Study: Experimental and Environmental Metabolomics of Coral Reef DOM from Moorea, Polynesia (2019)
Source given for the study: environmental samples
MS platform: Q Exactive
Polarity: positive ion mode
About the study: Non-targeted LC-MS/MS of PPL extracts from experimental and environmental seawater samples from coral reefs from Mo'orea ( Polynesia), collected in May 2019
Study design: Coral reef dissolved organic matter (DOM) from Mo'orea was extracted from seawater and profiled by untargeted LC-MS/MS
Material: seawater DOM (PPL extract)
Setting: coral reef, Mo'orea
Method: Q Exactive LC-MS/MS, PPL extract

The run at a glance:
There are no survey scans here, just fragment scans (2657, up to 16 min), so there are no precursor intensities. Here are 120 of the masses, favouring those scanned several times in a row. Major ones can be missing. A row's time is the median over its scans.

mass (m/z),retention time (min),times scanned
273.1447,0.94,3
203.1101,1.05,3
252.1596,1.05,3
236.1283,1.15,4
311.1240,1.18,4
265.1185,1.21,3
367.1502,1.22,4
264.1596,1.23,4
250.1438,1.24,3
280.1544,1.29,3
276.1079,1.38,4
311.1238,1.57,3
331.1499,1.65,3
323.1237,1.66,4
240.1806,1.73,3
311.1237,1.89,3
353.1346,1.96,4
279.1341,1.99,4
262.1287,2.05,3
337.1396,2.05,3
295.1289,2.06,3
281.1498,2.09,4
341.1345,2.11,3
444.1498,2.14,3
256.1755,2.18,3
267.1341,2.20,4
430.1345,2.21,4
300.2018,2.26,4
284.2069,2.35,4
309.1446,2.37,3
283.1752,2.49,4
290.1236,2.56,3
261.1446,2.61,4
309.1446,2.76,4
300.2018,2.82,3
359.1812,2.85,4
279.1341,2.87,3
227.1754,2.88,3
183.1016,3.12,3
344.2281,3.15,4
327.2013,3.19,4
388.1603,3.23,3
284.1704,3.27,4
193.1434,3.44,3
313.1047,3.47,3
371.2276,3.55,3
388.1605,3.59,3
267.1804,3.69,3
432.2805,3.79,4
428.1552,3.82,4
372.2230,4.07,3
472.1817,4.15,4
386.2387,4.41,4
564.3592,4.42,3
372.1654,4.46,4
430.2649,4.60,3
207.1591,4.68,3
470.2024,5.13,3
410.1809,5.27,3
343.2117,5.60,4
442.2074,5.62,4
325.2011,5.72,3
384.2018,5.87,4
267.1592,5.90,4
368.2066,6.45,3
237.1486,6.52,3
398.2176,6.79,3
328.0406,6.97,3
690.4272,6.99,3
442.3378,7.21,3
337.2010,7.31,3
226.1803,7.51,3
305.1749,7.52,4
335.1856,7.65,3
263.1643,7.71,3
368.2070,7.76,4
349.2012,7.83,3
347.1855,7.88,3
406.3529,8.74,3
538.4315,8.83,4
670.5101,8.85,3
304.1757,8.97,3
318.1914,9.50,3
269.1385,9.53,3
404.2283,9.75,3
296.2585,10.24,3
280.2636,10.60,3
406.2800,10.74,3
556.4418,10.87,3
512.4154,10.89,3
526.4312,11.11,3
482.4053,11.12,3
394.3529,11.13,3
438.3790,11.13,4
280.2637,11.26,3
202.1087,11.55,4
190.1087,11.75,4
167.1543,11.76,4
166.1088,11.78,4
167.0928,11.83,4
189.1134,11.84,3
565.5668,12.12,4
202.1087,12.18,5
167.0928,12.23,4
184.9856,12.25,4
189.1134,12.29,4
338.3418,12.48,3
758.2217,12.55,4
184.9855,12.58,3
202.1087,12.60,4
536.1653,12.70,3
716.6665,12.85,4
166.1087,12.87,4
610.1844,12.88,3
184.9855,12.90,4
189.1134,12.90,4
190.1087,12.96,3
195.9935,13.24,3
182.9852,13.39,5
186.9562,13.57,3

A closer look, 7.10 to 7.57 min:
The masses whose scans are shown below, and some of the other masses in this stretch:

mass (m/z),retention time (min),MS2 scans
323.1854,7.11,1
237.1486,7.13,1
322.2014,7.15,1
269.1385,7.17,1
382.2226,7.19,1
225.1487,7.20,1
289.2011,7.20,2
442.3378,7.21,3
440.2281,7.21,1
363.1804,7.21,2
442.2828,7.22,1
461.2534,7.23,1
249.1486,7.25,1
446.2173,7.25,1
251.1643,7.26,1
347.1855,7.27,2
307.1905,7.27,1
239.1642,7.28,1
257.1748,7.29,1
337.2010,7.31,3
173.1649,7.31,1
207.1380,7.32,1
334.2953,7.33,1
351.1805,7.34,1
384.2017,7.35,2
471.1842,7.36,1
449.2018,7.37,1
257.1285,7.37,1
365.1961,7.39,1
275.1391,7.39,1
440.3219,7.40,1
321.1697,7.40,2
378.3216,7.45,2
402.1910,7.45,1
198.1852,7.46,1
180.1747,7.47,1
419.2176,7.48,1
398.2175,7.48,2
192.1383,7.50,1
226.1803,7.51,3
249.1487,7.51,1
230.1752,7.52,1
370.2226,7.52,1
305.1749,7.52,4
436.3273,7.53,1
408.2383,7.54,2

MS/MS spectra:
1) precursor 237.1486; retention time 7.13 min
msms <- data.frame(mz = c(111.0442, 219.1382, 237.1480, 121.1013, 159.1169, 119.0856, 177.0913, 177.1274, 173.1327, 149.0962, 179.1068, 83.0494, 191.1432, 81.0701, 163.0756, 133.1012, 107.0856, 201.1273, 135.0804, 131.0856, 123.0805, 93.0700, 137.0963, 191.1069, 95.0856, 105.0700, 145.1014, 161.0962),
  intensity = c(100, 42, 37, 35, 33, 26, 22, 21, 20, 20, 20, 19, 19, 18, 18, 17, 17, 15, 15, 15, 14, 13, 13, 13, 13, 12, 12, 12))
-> C14H21O3+; most likely C14H20O3 as [M+H]+. No structure assigned.
Assigned peaks:
- 81.0701 C6H9+
- 83.0494 C5H7O+
- 93.0700 C7H9+
- 95.0856 C7H11+
- 105.0700 C8H9+
- 107.0856 C8H11+
- 111.0442 C6H7O2+
- 119.0856 C9H11+
- 121.1013 C9H13+
- 123.0805 C8H11O+
- 131.0856 C10H11+
- 133.1012 C10H13+
- 135.0804 C9H11O+
- 137.0963 C9H13O+
- 145.1014 C11H13+ loss of C3H8O3
- 149.0962 C10H13O+ loss of C4H8O2
- 159.1169 C12H15+ loss of C2H6O3
- 161.0962 C11H13O+ loss of C3H8O2
- 163.0756 C10H11O2+ loss of C4H10O
- 173.1327 C13H17+ loss of CH2O2 + H2O
- 177.0913 C11H13O2+ loss of C3H8O
- 177.1274 C12H17O+ loss of C2H4O2
- 179.1068 C11H15O2+ loss of C3H6O
- 191.1069 C12H15O2+ loss of C2H6O
- 191.1432 C13H19O+ loss of CH2O2
- 201.1273 C14H17O+ loss of 2 H2O
- 219.1382 C14H19O2+ loss of H2O
- 237.1480 C14H21O3+ (precursor)

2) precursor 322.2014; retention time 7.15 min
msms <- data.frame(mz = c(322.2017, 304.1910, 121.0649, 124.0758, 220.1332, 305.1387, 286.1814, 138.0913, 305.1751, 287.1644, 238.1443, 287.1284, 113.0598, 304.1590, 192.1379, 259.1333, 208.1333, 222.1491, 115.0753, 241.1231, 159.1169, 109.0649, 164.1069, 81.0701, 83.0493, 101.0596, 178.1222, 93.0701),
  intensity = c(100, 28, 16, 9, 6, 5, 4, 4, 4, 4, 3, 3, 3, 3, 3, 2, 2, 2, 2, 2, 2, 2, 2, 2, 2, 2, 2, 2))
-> Ion formula C18H28NO4+; adduct and structure open.
Assigned peaks:
- 81.0701 C6H9+
- 83.0493 C5H7O+
- 93.0701 C7H9+
- 101.0596 C5H9O2+
- 109.0649 C7H9O+
- 113.0598 C6H9O2+
- 115.0753 C6H11O2+
- 121.0649 C8H9O+
- 124.0758 C7H10NO+
- 138.0913 C8H12NO+
- 159.1169 C12H15+
- 164.1069 C10H14NO+
- 178.1222 C11H16NO+
- 192.1379 C12H18NO+
- 208.1333 C12H18NO2+
- 220.1332 C13H18NO2+
- 222.1491 C13H20NO2+
- 238.1443 C13H20NO3+ loss of C5H8O
- 241.1231 C16H17O2+
- 259.1333 C16H19O3+
- 287.1644 C18H23O3+ loss of H2O + NH3
- 304.1910 C18H26NO3+ loss of H2O
- 305.1751 C18H25O4+ loss of NH3
- 322.2017 C18H28NO4+ (precursor)

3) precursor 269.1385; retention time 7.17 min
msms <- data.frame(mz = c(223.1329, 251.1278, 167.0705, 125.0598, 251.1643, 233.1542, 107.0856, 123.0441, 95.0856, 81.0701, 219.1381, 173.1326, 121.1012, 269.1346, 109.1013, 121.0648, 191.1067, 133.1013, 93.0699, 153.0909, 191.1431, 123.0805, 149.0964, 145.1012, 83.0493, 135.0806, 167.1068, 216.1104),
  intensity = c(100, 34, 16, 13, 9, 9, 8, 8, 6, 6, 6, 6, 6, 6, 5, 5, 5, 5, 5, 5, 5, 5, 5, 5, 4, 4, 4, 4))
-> C14H21O5+; most likely C14H20O5 as [M+H]+. No structure assigned.
Assigned peaks:
- 81.0701 C6H9+
- 83.0493 C5H7O+
- 93.0699 C7H9+
- 95.0856 C7H11+
- 107.0856 C8H11+
- 109.1013 C8H13+
- 121.0648 C8H9O+
- 121.1012 C9H13+
- 123.0441 C7H7O2+
- 123.0805 C8H11O+
- 125.0598 C7H9O2+
- 133.1013 C10H13+
- 135.0806 C9H11O+
- 145.1012 C11H13+
- 149.0964 C10H13O+
- 153.0909 C9H13O2+
- 167.0705 C9H11O3+
- 167.1068 C10H15O2+
- 173.1326 C13H17+ loss of CH4O5
- 191.1067 C12H15O2+ loss of C2H6O3
- 191.1431 C13H19O+ loss of CH2O4
- 223.1329 C13H19O3+ loss of CH2O2
- 251.1278 C14H19O4+ loss of H2O

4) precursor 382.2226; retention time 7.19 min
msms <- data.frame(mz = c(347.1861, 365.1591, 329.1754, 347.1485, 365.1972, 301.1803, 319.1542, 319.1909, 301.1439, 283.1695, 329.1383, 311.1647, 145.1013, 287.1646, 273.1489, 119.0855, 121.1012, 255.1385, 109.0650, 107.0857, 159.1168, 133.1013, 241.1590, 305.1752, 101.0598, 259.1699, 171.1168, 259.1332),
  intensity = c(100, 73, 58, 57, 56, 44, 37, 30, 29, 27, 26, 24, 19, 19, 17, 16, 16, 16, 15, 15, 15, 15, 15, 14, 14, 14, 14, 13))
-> C20H32NO6+; most likely C20H28O6 as [M+NH4]+. No structure assigned.
Assigned peaks:
- 101.0598 C5H9O2+
- 107.0857 C8H11+
- 109.0650 C7H9O+
- 119.0855 C9H11+
- 121.1012 C9H13+
- 133.1013 C10H13+
- 145.1013 C11H13+
- 159.1168 C12H15+
- 171.1168 C13H15+
- 241.1590 C17H21O+
- 255.1385 C17H19O2+
- 259.1699 C17H23O2+
- 273.1489 C17H21O3+
- 283.1695 C19H23O2+
- 287.1646 C18H23O3+
- 301.1439 C18H21O4+
- 301.1803 C19H25O3+
- 305.1752 C18H25O4+ loss of C2H7NO2
- 311.1647 C20H23O3+
- 319.1542 C18H23O5+
- 319.1909 C19H27O4+ loss of CH5NO2
- 329.1754 C20H25O4+ loss of 2 H2O + NH3
- 347.1861 C20H27O5+ loss of H2O + NH3
- 365.1972 C20H29O6+ loss of NH3

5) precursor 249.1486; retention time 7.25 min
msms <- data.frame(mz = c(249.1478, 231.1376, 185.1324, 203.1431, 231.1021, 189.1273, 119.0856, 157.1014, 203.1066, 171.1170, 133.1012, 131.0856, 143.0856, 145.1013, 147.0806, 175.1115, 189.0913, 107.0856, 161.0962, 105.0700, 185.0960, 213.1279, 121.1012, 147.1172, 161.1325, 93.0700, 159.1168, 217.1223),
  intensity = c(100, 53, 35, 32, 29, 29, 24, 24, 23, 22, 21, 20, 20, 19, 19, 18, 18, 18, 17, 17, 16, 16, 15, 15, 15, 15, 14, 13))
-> Ion formula C15H21O3+; adduct and structure open. Class: Prenol lipids.
Assigned peaks:
- 93.0700 C7H9+
- 105.0700 C8H9+
- 107.0856 C8H11+
- 119.0856 C9H11+
- 121.1012 C9H13+
- 131.0856 C10H11+
- 133.1012 C10H13+
- 143.0856 C11H11+
- 145.1013 C11H13+
- 147.0806 C10H11O+
- 147.1172 C11H15+
- 157.1014 C12H13+ loss of C3H8O3
- 159.1168 C12H15+ loss of C3H6O3
- 161.0962 C11H13O+ loss of C4H8O2
- 161.1325 C12H17+ loss of C3H4O3
- 171.1170 C13H15+ loss of C2H6O3
- 175.1115 C12H15O+ loss of C3H6O2
- 185.0960 C13H13O+
- 185.1324 C14H17+ loss of CH2O2 + H2O
- 189.0913 C12H13O2+ loss of C3H8O
- 189.1273 C13H17O+ loss of C2H4O2
- 203.1066 C13H15O2+ loss of C2H6O
- 203.1431 C14H19O+ loss of CH2O2
- 213.1279 C15H17O+ loss of 2 H2O
- 217.1223 C14H17O2+ loss of CH4O
- 231.1376 C15H19O2+ loss of H2O
- 249.1478 C15H21O3+ (precursor)

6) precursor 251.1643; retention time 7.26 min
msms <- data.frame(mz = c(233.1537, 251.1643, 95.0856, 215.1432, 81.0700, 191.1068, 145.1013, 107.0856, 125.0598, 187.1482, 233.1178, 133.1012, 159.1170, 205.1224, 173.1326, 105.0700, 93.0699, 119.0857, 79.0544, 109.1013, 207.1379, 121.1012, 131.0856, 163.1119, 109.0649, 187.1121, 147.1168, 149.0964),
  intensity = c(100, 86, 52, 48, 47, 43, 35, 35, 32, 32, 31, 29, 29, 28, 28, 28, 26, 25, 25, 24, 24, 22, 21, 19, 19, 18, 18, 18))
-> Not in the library, but it fragments like parthenolide (C=C1C(=O)OC2C1CCC(C)=CCCC1(C)OC21) offset by +2.0157 = +H2. So [M+H]+ of C15H22O3. The scaffold is a hypothesis.
Assigned peaks:
- 79.0544 C6H7+
- 81.0700 C6H9+
- 93.0699 C7H9+
- 95.0856 C7H11+
- 105.0700 C8H9+
- 107.0856 C8H11+
- 109.0649 C7H9O+
- 109.1013 C8H13+
- 119.0857 C9H11+
- 121.1012 C9H13+
- 131.0856 C10H11+
- 133.1012 C10H13+
- 145.1013 C11H13+
- 147.1168 C11H15+
- 149.0964 C10H13O+
- 159.1170 C12H15+ loss of C3H8O3
- 163.1119 C11H15O+ loss of C4H8O2
- 173.1326 C13H17+ loss of C2H6O3
- 187.1482 C14H19+ loss of CH2O2 + H2O
- 191.1068 C12H15O2+ loss of C3H8O
- 205.1224 C13H17O2+ loss of C2H6O
- 215.1432 C15H19O+ loss of 2 H2O
- 233.1537 C15H21O2+ loss of H2O
- 251.1643 C15H23O3+ (precursor)

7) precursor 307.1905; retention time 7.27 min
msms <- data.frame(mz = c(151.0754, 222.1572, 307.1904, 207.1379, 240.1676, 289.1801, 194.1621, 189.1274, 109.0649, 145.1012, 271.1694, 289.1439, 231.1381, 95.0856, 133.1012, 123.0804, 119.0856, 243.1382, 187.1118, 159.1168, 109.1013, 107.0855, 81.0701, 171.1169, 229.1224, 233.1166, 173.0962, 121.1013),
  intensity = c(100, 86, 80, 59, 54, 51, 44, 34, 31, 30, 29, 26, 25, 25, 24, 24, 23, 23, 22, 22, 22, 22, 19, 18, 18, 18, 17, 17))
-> Ion formula C18H27O4+; adduct and structure open.
Assigned peaks:
- 81.0701 C6H9+
- 95.0856 C7H11+
- 107.0855 C8H11+
- 109.0649 C7H9O+
- 109.1013 C8H13+
- 119.0856 C9H11+
- 121.1013 C9H13+
- 123.0804 C8H11O+
- 133.1012 C10H13+
- 145.1012 C11H13+
- 151.0754 C9H11O2+
- 159.1168 C12H15+
- 171.1169 C13H15+
- 173.0962 C12H13O+
- 187.1118 C13H15O+
- 189.1274 C13H17O+
- 207.1379 C13H19O2+
- 229.1224 C15H17O2+
- 231.1381 C15H19O2+ loss of C3H8O2
- 233.1166 C14H17O3+ loss of C4H10O
- 243.1382 C16H19O2+
- 271.1694 C18H23O2+ loss of 2 H2O
- 289.1801 C18H25O3+ loss of H2O
- 307.1904 C18H27O4+ (precursor)

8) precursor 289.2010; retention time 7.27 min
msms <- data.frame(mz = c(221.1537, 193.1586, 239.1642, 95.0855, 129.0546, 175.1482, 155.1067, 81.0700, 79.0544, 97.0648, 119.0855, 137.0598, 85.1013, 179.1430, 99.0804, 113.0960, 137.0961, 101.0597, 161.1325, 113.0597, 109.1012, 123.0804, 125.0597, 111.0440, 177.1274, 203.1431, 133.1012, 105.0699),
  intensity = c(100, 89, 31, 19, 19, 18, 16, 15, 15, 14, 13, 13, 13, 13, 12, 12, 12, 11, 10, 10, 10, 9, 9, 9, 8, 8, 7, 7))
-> C15H29O5+; most likely C15H28O5 as [M+H]+. No structure assigned.
Assigned peaks:
- 79.0544 C6H7+
- 81.0700 C6H9+
- 85.1013 C6H13+
- 95.0855 C7H11+
- 97.0648 C6H9O+
- 99.0804 C6H11O+
- 101.0597 C5H9O2+
- 105.0699 C8H9+
- 109.1012 C8H13+
- 111.0440 C6H7O2+
- 113.0597 C6H9O2+
- 113.0960 C7H13O+
- 119.0855 C9H11+
- 123.0804 C8H11O+
- 125.0597 C7H9O2+
- 129.0546 C6H9O3+
- 133.1012 C10H13+
- 137.0598 C8H9O2+
- 137.0961 C9H13O+
- 155.1067 C9H15O2+
- 161.1325 C12H17+
- 175.1482 C13H19+
- 177.1274 C12H17O+
- 179.1430 C12H19O+
- 193.1586 C13H21O+
- 203.1431 C14H19O+
- 221.1537 C14H21O2+
- 239.1642 C14H23O3+

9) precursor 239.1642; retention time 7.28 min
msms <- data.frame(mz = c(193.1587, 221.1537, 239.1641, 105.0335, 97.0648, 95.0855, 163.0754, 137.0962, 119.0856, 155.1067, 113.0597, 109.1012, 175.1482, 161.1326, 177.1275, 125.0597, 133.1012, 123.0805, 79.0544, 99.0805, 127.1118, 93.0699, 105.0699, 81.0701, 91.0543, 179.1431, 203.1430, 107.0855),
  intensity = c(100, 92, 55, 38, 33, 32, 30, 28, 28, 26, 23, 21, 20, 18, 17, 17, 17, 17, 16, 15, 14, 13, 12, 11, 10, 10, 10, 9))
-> Ion formula C14H23O3+; adduct and structure open.
Assigned peaks:
- 79.0544 C6H7+
- 81.0701 C6H9+
- 91.0543 C7H7+
- 93.0699 C7H9+
- 95.0855 C7H11+
- 97.0648 C6H9O+
- 99.0805 C6H11O+
- 105.0335 C7H5O+
- 105.0699 C8H9+
- 107.0855 C8H11+
- 109.1012 C8H13+
- 113.0597 C6H9O2+
- 119.0856 C9H11+
- 123.0805 C8H11O+
- 125.0597 C7H9O2+
- 127.1118 C8H15O+
- 133.1012 C10H13+
- 137.0962 C9H13O+
- 155.1067 C9H15O2+ loss of C5H8O
- 161.1326 C12H17+ loss of C2H6O3
- 175.1482 C13H19+ loss of CH2O2 + H2O
- 177.1275 C12H17O+ loss of C2H6O2
- 179.1431 C12H19O+ loss of C2H4O2
- 193.1587 C13H21O+ loss of CH2O2
- 203.1430 C14H19O+ loss of 2 H2O
- 221.1537 C14H21O2+ loss of H2O
- 239.1641 C14H23O3+ (precursor)

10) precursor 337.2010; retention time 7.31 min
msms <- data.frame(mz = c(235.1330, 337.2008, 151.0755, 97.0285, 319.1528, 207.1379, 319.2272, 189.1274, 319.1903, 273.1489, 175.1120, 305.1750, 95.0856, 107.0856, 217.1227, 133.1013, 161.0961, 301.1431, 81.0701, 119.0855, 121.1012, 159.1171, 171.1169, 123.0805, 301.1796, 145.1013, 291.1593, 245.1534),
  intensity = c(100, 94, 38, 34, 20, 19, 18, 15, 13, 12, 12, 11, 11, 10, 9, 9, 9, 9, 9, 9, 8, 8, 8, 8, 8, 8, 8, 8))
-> Ion formula C19H29O5+; adduct and structure open.
Assigned peaks:
- 81.0701 C6H9+
- 95.0856 C7H11+
- 97.0285 C5H5O2+
- 107.0856 C8H11+
- 119.0855 C9H11+
- 121.1012 C9H13+
- 123.0805 C8H11O+
- 133.1013 C10H13+
- 145.1013 C11H13+
- 151.0755 C9H11O2+
- 159.1171 C12H15+
- 161.0961 C11H13O+
- 171.1169 C13H15+
- 175.1120 C12H15O+
- 189.1274 C13H17O+
- 207.1379 C13H19O2+
- 217.1227 C14H17O2+
- 235.1330 C14H19O3+
- 245.1534 C16H21O2+ loss of C3H8O3
- 273.1489 C17H21O3+
- 291.1593 C17H23O4+ loss of C2H6O
- 301.1796 C19H25O3+ loss of 2 H2O
- 305.1750 C18H25O4+ loss of CH4O
- 319.1903 C19H27O4+ loss of H2O
- 337.2008 C19H29O5+ (precursor)

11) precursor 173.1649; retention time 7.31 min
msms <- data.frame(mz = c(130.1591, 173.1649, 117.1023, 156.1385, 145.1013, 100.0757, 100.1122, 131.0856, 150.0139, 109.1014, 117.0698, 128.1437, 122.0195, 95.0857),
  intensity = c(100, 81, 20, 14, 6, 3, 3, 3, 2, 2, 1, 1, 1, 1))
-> C9H21N2O+; most likely C9H20N2O as [M+H]+. No structure assigned.
Assigned peaks:
- 117.1023 C5H13N2O+ loss of C4H8
- 130.1591 C8H20N+ loss of HNCO
- 156.1385 C9H18NO+ loss of NH3
- 173.1649 C9H21N2O+ (precursor)
Possible structures for C9H20N2O [M+H]+ (probability):
- 1,1-dibutylurea, CCCCN(CCCC)C(N)=O (0.46)
- something else (0.54)

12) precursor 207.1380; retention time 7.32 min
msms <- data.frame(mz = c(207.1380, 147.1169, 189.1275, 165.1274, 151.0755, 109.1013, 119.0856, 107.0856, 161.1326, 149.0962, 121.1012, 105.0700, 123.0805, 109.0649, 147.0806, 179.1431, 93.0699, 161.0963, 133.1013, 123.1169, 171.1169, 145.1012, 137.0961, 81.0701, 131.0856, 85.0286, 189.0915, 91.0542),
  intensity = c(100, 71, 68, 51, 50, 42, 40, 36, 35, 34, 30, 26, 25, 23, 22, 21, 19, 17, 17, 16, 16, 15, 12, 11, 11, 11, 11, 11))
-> Ion formula C13H19O2+; adduct and structure open. May be an in-source fragment.
Assigned peaks:
- 81.0701 C6H9+
- 85.0286 C4H5O2+
- 91.0542 C7H7+
- 93.0699 C7H9+
- 105.0700 C8H9+
- 107.0856 C8H11+
- 109.0649 C7H9O+ loss of C6H10O
- 109.1013 C8H13+ loss of C5H6O2
- 119.0856 C9H11+ loss of C4H8O2
- 121.1012 C9H13+ loss of C4H6O2
- 123.0805 C8H11O+ loss of C5H8O
- 123.1169 C9H15+ loss of C4H4O2
- 131.0856 C10H11+ loss of C3H8O2
- 133.1013 C10H13+ loss of C3H6O2
- 137.0961 C9H13O+ loss of C4H6O
- 145.1012 C11H13+ loss of C2H6O2
- 147.0806 C10H11O+ loss of C3H8O
- 147.1169 C11H15+ loss of C2H4O2
- 149.0962 C10H13O+ loss of C3H6O
- 151.0755 C9H11O2+ loss of C4H8
- 161.0963 C11H13O+ loss of C2H6O
- 161.1326 C12H17+ loss of CH2O2
- 165.1274 C11H17O+ loss of C2H2O
- 171.1169 C13H15+ loss of 2 H2O
- 179.1431 C12H19O+ loss of CO
- 189.1275 C13H17O+ loss of H2O
- 207.1380 C13H19O2+ (precursor)

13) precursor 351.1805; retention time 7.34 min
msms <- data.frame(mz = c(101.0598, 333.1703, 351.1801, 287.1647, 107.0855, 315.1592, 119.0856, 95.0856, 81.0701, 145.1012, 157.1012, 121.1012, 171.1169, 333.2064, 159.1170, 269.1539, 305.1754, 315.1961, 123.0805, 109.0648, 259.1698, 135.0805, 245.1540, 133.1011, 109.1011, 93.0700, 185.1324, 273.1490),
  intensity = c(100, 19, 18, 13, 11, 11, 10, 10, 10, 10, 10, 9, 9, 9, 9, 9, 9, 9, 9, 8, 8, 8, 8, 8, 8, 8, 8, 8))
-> C19H27O6+; most likely C19H26O6 as [M+H]+. No structure assigned.
Assigned peaks:
- 81.0701 C6H9+
- 93.0700 C7H9+
- 95.0856 C7H11+
- 101.0598 C5H9O2+
- 107.0855 C8H11+
- 109.0648 C7H9O+
- 109.1011 C8H13+
- 119.0856 C9H11+
- 121.1012 C9H13+
- 123.0805 C8H11O+
- 133.1011 C10H13+
- 135.0805 C9H11O+
- 145.1012 C11H13+
- 157.1012 C12H13+
- 159.1170 C12H15+
- 171.1169 C13H15+
- 185.1324 C14H17+
- 245.1540 C16H21O2+
- 259.1698 C17H23O2+ loss of C2H4O4
- 269.1539 C18H21O2+
- 273.1490 C17H21O3+ loss of C2H6O3
- 287.1647 C18H23O3+ loss of CH2O2 + H2O
- 305.1754 C18H25O4+ loss of CH2O2
- 315.1592 C19H23O4+ loss of 2 H2O
- 333.1703 C19H25O5+ loss of H2O
- 351.1801 C19H27O6+ (precursor)

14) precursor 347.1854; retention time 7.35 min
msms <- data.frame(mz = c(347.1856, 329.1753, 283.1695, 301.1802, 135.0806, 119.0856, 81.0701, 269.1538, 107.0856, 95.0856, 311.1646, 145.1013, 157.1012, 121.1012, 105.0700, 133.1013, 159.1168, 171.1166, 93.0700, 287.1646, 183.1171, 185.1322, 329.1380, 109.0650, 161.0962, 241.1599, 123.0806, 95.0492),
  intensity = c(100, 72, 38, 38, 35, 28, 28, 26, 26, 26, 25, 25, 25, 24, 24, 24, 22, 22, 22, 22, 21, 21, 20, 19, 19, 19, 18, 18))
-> Ion formula C20H27O5+; adduct and structure open.
Assigned peaks:
- 81.0701 C6H9+
- 93.0700 C7H9+
- 95.0492 C6H7O+
- 95.0856 C7H11+
- 105.0700 C8H9+
- 107.0856 C8H11+
- 109.0650 C7H9O+
- 119.0856 C9H11+
- 121.1012 C9H13+
- 123.0806 C8H11O+
- 133.1013 C10H13+
- 135.0806 C9H11O+
- 145.1013 C11H13+
- 157.1012 C12H13+
- 159.1168 C12H15+
- 161.0962 C11H13O+
- 171.1166 C13H15+
- 183.1171 C14H15+
- 185.1322 C14H17+
- 241.1599 C17H21O+
- 269.1538 C18H21O2+ loss of C2H6O3
- 283.1695 C19H23O2+ loss of CH2O2 + H2O
- 287.1646 C18H23O3+ loss of C2H4O2
- 301.1802 C19H25O3+ loss of CH2O2
- 311.1646 C20H23O3+ loss of 2 H2O
- 329.1753 C20H25O4+ loss of H2O
- 347.1856 C20H27O5+ (precursor)

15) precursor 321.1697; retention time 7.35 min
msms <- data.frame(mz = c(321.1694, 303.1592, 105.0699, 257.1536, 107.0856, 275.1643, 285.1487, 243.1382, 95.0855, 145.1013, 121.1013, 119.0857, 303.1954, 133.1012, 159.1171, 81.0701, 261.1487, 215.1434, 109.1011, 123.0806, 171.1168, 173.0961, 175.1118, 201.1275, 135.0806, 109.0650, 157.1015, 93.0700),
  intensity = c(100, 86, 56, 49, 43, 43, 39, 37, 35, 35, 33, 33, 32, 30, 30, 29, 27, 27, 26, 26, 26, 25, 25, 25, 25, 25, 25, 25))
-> Ion formula C18H25O5+; adduct and structure open.
Assigned peaks:
- 81.0701 C6H9+
- 93.0700 C7H9+
- 95.0855 C7H11+
- 105.0699 C8H9+
- 107.0856 C8H11+
- 109.0650 C7H9O+
- 109.1011 C8H13+
- 119.0857 C9H11+
- 121.1013 C9H13+
- 123.0806 C8H11O+
- 133.1012 C10H13+
- 135.0806 C9H11O+
- 145.1013 C11H13+
- 157.1015 C12H13+
- 159.1171 C12H15+
- 171.1168 C13H15+
- 173.0961 C12H13O+
- 175.1118 C12H15O+
- 201.1275 C14H17O+
- 215.1434 C15H19O+
- 243.1382 C16H19O2+ loss of C2H6O3
- 257.1536 C17H21O2+ loss of CH2O2 + H2O
- 261.1487 C16H21O3+ loss of C2H4O2
- 275.1643 C17H23O3+ loss of CH2O2
- 285.1487 C18H21O3+ loss of 2 H2O
- 303.1592 C18H23O4+ loss of H2O
- 321.1694 C18H25O5+ (precursor)

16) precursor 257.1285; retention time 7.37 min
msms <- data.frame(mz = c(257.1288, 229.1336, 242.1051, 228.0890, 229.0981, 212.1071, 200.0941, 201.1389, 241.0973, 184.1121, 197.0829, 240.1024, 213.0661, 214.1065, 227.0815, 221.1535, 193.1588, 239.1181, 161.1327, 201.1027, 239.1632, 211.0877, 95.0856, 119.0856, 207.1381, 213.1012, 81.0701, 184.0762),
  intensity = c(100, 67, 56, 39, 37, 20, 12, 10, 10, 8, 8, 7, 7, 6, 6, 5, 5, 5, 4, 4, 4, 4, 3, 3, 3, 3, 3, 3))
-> Ion formula C15H17N2O2+; adduct and structure open.
Assigned peaks:
- 81.0701 C6H9+
- 95.0856 C7H11+
- 119.0856 C9H11+
- 161.1327 C12H17+ loss of C3N2O2
- 184.0762 C12H10NO+ loss of C3H7NO
- 184.1121 C13H14N+ loss of C2H3NO2
- 197.0829 C13H11NO+•
- 200.0941 C12H12N2O+•
- 201.1027 C12H13N2O+ loss of C3H4O
- 201.1389 C13H17N2+ loss of C2O2
- 211.0877 C13H11N2O+ loss of C2H6O
- 212.1071 C14H14NO+ loss of CH3NO
- 213.0661 C12H9N2O2+ loss of C3H8
- 227.0815 C13H11N2O2+ loss of C2H6
- 228.0890 C13H12N2O2+•
- 229.0981 C13H13N2O2+ loss of C2H4
- 229.1336 C14H17N2O+ loss of CO
- 239.1181 C15H15N2O+ loss of H2O
- 240.1024 C15H14NO2+ loss of NH3
- 241.0973 C14H13N2O2+ loss of CH4
- 242.1051 C14H14N2O2+•
- 257.1288 C15H17N2O2+ (precursor)

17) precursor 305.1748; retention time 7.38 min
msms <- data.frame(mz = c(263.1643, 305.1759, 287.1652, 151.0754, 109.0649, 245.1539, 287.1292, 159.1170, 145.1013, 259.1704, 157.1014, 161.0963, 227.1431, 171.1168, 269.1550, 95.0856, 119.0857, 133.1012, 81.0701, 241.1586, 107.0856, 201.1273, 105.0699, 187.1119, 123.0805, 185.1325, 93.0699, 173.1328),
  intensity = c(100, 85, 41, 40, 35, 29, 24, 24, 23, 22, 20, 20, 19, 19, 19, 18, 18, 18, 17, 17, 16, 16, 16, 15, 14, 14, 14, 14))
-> Ion formula C18H25O4+; adduct and structure open.
Assigned peaks:
- 81.0701 C6H9+
- 93.0699 C7H9+
- 95.0856 C7H11+
- 105.0699 C8H9+
- 107.0856 C8H11+
- 109.0649 C7H9O+
- 119.0857 C9H11+
- 123.0805 C8H11O+
- 133.1012 C10H13+
- 145.1013 C11H13+
- 151.0754 C9H11O2+
- 157.1014 C12H13+
- 159.1170 C12H15+
- 161.0963 C11H13O+
- 171.1168 C13H15+
- 173.1328 C13H17+
- 185.1325 C14H17+
- 187.1119 C13H15O+
- 201.1273 C14H17O+
- 227.1431 C16H19O+ loss of C2H6O3
- 241.1586 C17H21O+ loss of CH2O2 + H2O
- 245.1539 C16H21O2+ loss of C2H4O2
- 259.1704 C17H23O2+ loss of CH2O2
- 263.1643 C16H23O3+ loss of C2H2O
- 287.1652 C18H23O3+ loss of H2O
- 305.1759 C18H25O4+ (precursor)

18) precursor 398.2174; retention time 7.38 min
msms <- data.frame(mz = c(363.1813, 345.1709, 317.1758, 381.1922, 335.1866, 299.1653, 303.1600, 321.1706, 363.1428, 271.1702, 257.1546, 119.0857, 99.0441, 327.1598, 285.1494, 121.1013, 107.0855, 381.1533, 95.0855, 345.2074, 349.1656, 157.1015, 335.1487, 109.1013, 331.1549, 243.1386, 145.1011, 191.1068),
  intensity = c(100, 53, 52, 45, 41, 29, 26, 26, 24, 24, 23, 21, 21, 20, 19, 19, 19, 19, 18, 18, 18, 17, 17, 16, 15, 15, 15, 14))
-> C20H32NO7+; most likely C20H28O7 as [M+NH4]+. No structure assigned.
Assigned peaks:
- 95.0855 C7H11+
- 99.0441 C5H7O2+
- 107.0855 C8H11+
- 109.1013 C8H13+
- 119.0857 C9H11+
- 121.1013 C9H13+
- 145.1011 C11H13+
- 157.1015 C12H13+
- 191.1068 C12H15O2+
- 257.1546 C17H21O2+
- 271.1702 C18H23O2+
- 285.1494 C18H21O3+
- 299.1653 C19H23O3+
- 303.1600 C18H23O4+
- 317.1758 C19H25O4+
- 321.1706 C18H25O5+ loss of C2H7NO2
- 327.1598 C20H23O4+
- 331.1549 C19H23O5+
- 335.1487 C18H23O6+
- 345.1709 C20H25O5+ loss of 2 H2O + NH3
- 349.1656 C19H25O6+
- 363.1813 C20H27O6+ loss of H2O + NH3

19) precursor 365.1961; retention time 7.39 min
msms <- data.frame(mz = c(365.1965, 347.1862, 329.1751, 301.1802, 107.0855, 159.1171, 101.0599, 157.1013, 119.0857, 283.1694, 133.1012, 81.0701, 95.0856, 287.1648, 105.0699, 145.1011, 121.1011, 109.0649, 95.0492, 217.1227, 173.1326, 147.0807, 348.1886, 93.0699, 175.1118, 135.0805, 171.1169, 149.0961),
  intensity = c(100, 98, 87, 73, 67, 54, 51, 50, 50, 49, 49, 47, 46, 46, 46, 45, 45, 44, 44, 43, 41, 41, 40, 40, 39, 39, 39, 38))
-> C20H29O6+; most likely C20H28O6 as [M+H]+. No structure assigned.
Assigned peaks:
- 81.0701 C6H9+
- 93.0699 C7H9+
- 95.0492 C6H7O+
- 95.0856 C7H11+
- 101.0599 C5H9O2+
- 105.0699 C8H9+
- 107.0855 C8H11+
- 109.0649 C7H9O+
- 119.0857 C9H11+
- 121.1011 C9H13+
- 133.1012 C10H13+
- 135.0805 C9H11O+
- 145.1011 C11H13+
- 147.0807 C10H11O+
- 149.0961 C10H13O+
- 157.1013 C12H13+
- 159.1171 C12H15+
- 171.1169 C13H15+
- 173.1326 C13H17+
- 175.1118 C12H15O+
- 217.1227 C14H17O2+
- 283.1694 C19H23O2+
- 287.1648 C18H23O3+ loss of C2H6O3
- 301.1802 C19H25O3+ loss of CH2O2 + H2O
- 329.1751 C20H25O4+ loss of 2 H2O
- 347.1862 C20H27O5+ loss of H2O
- 365.1965 C20H29O6+ (precursor)

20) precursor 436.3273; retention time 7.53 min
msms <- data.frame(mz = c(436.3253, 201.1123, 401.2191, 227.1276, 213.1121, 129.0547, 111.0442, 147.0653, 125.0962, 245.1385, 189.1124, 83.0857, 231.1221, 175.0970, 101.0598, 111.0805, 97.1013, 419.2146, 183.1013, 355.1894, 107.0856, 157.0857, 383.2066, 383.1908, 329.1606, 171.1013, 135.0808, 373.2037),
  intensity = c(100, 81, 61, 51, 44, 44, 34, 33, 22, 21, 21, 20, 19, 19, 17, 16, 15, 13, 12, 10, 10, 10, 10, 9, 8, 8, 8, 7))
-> Low-mass fragments fit 171.1013 C9H15O3+, 157.0857 C8H13O3+, 147.0653 C6H11O4+, 135.0808 C9H11O+, 129.0547 C6H9O3+, 125.0962 C8H13O+, 111.0805 C7H11O+, 111.0442 C6H7O2+, 107.0856 C8H11+, 101.0598 C5H9O2+, 97.1013 C7H13+, 83.0857 C6H11+.

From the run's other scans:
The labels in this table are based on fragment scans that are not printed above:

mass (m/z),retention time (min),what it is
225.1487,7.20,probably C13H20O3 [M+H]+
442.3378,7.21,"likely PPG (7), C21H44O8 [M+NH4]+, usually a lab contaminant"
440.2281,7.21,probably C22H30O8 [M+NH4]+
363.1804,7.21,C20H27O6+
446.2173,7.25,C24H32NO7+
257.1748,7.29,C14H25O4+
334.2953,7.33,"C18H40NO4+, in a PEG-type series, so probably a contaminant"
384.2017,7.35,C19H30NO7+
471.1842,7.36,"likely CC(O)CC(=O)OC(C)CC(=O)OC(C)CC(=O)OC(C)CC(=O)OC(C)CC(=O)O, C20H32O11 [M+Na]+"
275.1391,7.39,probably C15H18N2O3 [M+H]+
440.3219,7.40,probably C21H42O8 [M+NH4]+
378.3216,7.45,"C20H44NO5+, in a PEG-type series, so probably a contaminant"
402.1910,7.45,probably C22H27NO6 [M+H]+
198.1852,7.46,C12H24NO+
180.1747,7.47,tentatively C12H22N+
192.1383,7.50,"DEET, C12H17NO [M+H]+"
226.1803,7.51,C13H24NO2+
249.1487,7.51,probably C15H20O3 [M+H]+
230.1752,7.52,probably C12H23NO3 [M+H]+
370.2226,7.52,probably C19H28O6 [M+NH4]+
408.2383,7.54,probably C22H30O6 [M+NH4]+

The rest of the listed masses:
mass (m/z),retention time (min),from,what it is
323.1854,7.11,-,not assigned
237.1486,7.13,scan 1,probably C14H20O3 [M+H]+
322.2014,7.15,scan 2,C18H28NO4+
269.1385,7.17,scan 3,probably C14H20O5 [M+H]+
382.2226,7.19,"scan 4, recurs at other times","probably C20H28O6 [M+NH4]+ (perhaps background, or a peak's tail)"
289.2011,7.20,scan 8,probably C15H28O5 [M+H]+
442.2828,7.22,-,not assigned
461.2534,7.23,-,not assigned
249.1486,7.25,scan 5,C15H21O3+
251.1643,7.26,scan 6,probably C15H22O3 [M+H]+
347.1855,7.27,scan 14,C20H27O5+
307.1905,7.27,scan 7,C18H27O4+
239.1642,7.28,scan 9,C14H23O3+
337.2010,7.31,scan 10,C19H29O5+
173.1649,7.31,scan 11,probably C9H20N2O [M+H]+
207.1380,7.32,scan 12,C13H19O2+
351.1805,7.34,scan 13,probably C19H26O6 [M+H]+
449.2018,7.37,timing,probably [M+H]+ of the molecule that gives 471.1842 (C20H32O11)
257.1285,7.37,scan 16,C15H17N2O2+
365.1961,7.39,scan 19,probably C20H28O6 [M+H]+
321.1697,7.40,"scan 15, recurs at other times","C18H25O5+ (perhaps background, or a peak's tail)"
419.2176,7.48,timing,probably [M+NH4]+ of the molecule that gives 402.1910 (C22H27NO6)
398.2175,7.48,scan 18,probably C20H28O7 [M+NH4]+
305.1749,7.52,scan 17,C18H25O4+
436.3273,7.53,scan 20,not assigned

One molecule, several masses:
- At 7.36 min, 2 masses probably come from one molecule, likely CC(O)CC(=O)OC(C)CC(=O)OC(C)CC(=O)OC(C)CC(=O)OC(C)CC(=O)O (C20H32O11): 471.1842 [M+Na]+ and 449.2018 [M+H]+.
- At 7.45 min, 2 masses probably come from one molecule, C22H27NO6: 402.1910 [M+H]+ and 419.2176 [M+NH4]+.